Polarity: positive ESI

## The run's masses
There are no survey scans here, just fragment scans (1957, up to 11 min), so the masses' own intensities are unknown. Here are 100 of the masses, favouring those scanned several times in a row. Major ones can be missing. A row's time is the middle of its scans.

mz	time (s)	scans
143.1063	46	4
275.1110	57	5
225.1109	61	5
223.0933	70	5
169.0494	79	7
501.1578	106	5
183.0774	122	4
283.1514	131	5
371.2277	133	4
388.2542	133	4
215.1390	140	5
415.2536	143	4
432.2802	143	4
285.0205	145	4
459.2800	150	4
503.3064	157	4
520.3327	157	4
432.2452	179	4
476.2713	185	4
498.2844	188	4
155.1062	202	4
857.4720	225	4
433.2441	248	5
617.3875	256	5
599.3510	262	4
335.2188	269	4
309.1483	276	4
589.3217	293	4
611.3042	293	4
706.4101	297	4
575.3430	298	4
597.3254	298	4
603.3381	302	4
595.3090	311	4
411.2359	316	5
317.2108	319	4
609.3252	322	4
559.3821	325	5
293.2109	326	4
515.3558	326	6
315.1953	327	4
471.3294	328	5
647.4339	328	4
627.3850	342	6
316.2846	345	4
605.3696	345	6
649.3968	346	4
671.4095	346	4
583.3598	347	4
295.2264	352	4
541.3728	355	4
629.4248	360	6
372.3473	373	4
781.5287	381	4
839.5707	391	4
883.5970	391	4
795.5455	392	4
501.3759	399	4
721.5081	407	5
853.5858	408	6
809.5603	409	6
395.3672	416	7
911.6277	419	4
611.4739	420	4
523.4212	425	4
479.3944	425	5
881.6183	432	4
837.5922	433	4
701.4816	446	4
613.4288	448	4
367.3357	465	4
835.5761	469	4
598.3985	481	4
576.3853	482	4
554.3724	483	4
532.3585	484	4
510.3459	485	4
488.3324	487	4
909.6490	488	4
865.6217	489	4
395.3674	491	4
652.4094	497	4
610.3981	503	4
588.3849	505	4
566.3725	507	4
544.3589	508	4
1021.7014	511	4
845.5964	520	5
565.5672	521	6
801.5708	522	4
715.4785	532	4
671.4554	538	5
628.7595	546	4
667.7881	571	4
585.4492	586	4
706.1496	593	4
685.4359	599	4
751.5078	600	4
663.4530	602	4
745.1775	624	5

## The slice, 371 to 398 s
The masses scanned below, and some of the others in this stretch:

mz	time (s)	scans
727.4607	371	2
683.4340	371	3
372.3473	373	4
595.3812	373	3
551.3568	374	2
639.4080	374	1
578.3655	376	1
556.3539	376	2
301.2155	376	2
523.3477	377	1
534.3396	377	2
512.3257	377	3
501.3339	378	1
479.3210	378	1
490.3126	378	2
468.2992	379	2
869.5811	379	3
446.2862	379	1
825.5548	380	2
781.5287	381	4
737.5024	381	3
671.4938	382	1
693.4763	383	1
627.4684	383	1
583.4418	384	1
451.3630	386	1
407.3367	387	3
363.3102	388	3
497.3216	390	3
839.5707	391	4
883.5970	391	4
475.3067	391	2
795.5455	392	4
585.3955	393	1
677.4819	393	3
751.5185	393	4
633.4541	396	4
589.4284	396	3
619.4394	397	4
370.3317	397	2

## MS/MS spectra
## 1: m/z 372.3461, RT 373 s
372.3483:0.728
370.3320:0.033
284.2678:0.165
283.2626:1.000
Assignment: Ion formula probably C22H46NO3+. Estimated probability 0.61.
Fragment ions: 372.3483 = C22H46NO3+ (precursor); 283.2626 = C18H35O2+ loss of C4H11NO

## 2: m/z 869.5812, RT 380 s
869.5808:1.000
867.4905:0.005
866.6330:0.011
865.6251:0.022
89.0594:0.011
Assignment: Ion formula probably C42H86NaO16+. Another ion of the same compound would help confirm this.

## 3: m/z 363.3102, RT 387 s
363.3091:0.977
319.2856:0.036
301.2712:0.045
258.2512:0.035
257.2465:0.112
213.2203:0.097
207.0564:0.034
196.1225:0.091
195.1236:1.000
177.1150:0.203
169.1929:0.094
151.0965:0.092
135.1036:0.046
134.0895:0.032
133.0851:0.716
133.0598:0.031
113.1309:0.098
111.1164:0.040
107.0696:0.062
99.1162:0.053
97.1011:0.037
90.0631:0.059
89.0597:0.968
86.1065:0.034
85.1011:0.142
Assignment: Composition C20H43O5+; not identified further. Estimated probability 1.00. Likely class: Organooxygen compounds.
Fragment ions: 363.3091 = C20H43O5+ (precursor); 257.2465 = C16H33O2+ loss of C4H10O3; 213.2203 = C14H29O+ loss of C6H14O4; 151.0965 = C6H15O4+; 107.0696 = C4H11O3+; 99.1162 = C7H15+; 85.1011 = C6H13+

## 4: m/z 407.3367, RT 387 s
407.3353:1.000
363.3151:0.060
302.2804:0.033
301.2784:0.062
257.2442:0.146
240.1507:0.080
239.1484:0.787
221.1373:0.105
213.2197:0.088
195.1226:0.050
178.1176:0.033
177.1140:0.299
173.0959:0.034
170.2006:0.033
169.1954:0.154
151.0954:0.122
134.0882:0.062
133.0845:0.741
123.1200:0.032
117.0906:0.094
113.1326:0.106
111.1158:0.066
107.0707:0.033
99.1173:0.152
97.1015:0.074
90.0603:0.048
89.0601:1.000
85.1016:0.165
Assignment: [M+H]+ of C22H46O6; probably Laureth-5, CCCCCCCCCCCCOCCOCCOCCOCCOCCO or a near isomer. Estimated probability 0.70. Likely class: Organooxygen compounds.
Fragment ions: 407.3353 = C22H47O6+ (precursor); 239.1484 = C10H23O6+ loss of C12H24; 195.1226 = C8H19O5+; 169.1954 = C12H25+; 151.0954 = C6H15O4+; 117.0906 = C6H13O2+; 113.1326 = C8H17+; 111.1158 = C8H15+; 99.1173 = C7H15+; 97.1015 = C7H13+; 85.1016 = C6H13+

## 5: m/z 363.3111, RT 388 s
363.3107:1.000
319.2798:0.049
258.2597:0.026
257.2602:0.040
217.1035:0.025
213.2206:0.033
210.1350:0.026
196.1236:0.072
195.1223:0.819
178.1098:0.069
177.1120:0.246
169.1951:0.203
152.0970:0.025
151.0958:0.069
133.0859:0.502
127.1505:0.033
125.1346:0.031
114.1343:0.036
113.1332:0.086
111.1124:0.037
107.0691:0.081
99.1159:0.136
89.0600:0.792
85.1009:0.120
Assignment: [M+H]+ of C20H42O5; a weak lead is 3,6,9,12-Tetraoxatetracosan-1-ol, CCCCCCCCCCCCOCCOCCOCCOCCO or something close to it. Estimated probability 0.57. Likely class: Organooxygen compounds.
Ranked candidates for C20H42O5 [M+H]+: 3,6,9,12-Tetraoxatetracosan-1-ol, CCCCCCCCCCCCOCCOCCOCCOCCO (0.40); something else (0.60)
Fragment ions: 363.3107 = C20H43O5+ (precursor); 195.1223 = C8H19O5+ loss of C12H24; 169.1951 = C12H25+ loss of C8H18O5; 151.0958 = C6H15O4+; 113.1332 = C8H17+; 107.0691 = C4H11O3+; 99.1159 = C7H15+; 85.1009 = C6H13+

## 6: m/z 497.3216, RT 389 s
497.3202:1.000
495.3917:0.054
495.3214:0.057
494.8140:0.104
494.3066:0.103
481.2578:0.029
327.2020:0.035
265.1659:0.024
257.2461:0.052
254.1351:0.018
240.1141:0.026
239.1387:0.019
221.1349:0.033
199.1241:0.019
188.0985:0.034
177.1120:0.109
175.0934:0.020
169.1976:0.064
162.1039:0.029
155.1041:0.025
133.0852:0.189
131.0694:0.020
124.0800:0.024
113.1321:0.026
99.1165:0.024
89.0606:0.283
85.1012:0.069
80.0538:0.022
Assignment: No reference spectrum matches. Formula: undetermined. Small ions: 113.1321 C8H17+, 99.1165 C7H15+, 85.1012 C6H13+.

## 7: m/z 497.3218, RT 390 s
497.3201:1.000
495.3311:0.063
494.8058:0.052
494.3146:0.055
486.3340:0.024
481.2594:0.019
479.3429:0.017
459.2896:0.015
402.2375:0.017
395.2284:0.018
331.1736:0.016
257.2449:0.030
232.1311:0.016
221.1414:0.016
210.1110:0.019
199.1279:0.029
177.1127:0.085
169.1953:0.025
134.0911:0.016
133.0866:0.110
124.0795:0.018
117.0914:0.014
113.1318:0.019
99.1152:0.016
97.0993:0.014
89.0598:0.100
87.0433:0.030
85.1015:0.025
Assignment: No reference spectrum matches. Formula: undetermined. Small ions: 169.1953 C12H25+, 117.0914 C6H13O2+, 113.1318 C8H17+, 89.0598 C4H9O2+, 87.0433 C4H7O2+, 85.1015 C6H13+. Possible markers: 89.0598 (polyethylene glycol unit).

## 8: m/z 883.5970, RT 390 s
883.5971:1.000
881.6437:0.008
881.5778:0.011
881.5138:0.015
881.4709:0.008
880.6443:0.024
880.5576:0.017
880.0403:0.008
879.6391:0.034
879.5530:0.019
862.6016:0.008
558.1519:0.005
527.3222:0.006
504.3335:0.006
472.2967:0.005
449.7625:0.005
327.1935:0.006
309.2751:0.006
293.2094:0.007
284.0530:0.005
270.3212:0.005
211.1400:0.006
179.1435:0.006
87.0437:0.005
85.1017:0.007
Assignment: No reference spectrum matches. Formula: undetermined. Small ions: 87.0437 C4H7O2+, 85.1017 C6H13+.

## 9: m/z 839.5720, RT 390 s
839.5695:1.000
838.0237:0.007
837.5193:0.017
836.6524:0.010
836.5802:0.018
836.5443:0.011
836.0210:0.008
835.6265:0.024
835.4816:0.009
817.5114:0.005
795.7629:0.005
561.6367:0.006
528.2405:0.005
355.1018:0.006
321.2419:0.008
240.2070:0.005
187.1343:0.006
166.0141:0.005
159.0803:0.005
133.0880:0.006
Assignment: Ion formula probably C41H84NaO15+. Another ion of the same compound would help confirm this.

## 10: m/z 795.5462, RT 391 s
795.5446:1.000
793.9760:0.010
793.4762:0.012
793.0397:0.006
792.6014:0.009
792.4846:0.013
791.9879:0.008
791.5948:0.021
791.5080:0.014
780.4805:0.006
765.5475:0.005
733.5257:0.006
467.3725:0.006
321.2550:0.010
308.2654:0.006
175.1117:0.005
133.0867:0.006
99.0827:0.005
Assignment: Ion formula probably C39H80NaO14+. Another ion of the same compound would help confirm this.

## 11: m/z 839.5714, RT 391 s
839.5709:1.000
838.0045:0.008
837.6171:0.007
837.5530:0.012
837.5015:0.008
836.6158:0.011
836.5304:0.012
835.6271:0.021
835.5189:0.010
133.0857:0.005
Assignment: Ion formula probably C41H84NaO15+. Another ion of the same compound would help confirm this.

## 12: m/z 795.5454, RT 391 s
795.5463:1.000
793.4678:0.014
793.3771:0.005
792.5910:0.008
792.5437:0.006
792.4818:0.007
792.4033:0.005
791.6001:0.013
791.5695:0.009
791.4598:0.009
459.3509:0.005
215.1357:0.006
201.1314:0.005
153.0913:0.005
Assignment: Ion formula probably C39H80NaO14+. Another ion of the same compound would help confirm this.

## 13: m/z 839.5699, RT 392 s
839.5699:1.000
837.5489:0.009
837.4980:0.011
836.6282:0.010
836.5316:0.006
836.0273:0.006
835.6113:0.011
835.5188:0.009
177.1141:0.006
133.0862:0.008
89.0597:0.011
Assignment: Ion formula probably C41H84NaO15+. Another ion of the same compound would help confirm this.

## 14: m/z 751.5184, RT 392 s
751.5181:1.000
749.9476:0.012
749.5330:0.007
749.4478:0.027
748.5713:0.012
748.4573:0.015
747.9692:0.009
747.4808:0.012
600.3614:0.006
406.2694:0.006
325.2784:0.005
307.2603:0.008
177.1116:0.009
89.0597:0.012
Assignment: Ion formula probably C37H76NaO13+. Another ion of the same compound would help confirm this.

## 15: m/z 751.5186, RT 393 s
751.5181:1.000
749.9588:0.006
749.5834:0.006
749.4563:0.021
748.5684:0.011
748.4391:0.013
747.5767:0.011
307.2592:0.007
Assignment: Ion formula probably C37H76NaO13+. Another ion of the same compound would help confirm this.

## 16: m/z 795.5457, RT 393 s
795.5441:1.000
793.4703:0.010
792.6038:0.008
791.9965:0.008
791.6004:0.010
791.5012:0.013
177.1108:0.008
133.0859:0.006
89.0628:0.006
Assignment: Ion formula probably C39H80NaO14+. Another ion of the same compound would help confirm this.

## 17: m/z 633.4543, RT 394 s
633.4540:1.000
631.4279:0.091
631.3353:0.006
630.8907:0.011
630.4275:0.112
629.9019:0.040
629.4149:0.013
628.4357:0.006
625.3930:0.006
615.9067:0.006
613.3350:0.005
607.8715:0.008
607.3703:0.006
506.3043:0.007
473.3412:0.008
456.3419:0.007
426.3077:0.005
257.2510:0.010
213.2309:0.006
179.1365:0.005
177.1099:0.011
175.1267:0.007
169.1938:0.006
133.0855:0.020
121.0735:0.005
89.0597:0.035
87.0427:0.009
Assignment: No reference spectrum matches. Formula: undetermined. Small ions: 133.0855 C6H13O3+, 89.0597 C4H9O2+. Possible markers: 133.0855 (polyethylene glycol unit), 89.0597 (polyethylene glycol unit).

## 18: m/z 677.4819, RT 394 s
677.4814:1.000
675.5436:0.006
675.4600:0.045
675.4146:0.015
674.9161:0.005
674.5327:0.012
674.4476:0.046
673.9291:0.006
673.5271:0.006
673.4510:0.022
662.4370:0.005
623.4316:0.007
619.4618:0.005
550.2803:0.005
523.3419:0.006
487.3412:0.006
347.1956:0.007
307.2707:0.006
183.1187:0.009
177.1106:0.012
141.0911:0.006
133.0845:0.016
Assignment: Composition C34H70NaO11+; not identified further. Another ion of the same compound would help confirm this.

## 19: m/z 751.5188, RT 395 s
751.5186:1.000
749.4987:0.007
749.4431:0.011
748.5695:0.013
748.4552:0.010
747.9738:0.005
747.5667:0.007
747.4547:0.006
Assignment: Composition C37H76NaO13+; not identified further. Another ion of the same compound would help confirm this.

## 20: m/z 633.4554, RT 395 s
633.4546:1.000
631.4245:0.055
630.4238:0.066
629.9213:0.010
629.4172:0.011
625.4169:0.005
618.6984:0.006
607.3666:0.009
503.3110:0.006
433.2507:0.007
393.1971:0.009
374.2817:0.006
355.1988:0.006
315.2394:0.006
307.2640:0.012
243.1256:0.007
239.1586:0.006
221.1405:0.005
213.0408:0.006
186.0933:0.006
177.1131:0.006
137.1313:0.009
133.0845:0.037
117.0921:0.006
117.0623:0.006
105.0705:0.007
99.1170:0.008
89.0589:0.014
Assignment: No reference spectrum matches. Formula: undetermined. Small ions: 99.1170 C7H15+, 89.0589 C4H9O2+. Possible markers: 89.0589 (polyethylene glycol unit).

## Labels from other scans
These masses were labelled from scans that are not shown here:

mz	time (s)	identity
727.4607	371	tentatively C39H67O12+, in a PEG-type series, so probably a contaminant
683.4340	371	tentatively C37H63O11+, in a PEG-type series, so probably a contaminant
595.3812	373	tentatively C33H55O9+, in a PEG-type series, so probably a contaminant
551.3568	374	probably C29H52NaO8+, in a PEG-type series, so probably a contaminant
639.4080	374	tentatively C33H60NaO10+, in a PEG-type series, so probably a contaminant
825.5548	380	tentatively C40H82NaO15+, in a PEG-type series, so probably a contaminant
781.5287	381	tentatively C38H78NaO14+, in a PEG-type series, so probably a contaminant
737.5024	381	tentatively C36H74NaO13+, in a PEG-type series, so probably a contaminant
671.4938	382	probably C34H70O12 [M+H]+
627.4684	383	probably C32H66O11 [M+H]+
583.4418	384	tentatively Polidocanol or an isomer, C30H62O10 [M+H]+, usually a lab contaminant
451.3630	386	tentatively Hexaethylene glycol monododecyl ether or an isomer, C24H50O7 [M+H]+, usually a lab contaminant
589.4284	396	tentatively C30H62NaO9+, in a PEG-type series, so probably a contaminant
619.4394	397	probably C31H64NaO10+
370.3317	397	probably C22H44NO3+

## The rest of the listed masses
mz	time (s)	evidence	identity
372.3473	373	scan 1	tentatively C22H46NO3+
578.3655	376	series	probably a PEG-type polymer or detergent, in a series with steps of C2H4O
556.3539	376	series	probably a PEG-type polymer or detergent, in a series with steps of C2H4O
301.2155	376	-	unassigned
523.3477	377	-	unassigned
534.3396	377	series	probably a PEG-type polymer or detergent, in a series with steps of C2H4O
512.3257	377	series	probably a PEG-type polymer or detergent, in a series with steps of C2H4O
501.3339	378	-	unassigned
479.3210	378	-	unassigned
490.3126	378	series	probably a PEG-type polymer or detergent, in a series with steps of C2H4O
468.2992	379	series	probably a PEG-type polymer or detergent, in a series with steps of C2H4O
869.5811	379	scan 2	tentatively C42H86NaO16+, in a PEG-type series, so probably a contaminant
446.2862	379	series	probably a PEG-type polymer or detergent, in a series with steps of C2H4O
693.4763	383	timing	probably [M+Na]+ of the molecule that gives 671.4938 (C34H70O12)
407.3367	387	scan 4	likely Laureth-5 or an isomer, C22H46O6 [M+H]+, usually a lab contaminant
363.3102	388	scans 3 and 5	tentatively 3,6,9,12-Tetraoxatetracosan-1-ol or an isomer, C20H42O5 [M+H]+, usually a lab contaminant
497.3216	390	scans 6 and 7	unassigned
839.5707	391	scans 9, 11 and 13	tentatively C41H84NaO15+
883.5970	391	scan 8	unassigned
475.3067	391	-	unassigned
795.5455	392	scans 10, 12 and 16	tentatively C39H80NaO14+
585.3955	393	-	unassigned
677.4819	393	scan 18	probably C34H70NaO11+, in a PEG-type series, so probably a contaminant
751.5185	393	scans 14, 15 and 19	tentatively C37H76NaO13+
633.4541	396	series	probably a PEG-type polymer or detergent, in a series with steps of C2H4O

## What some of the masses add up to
- At 382 s, 2 masses probably come from one molecule, C34H70O12: 671.4938 [M+H]+ and 693.4763 [M+Na]+.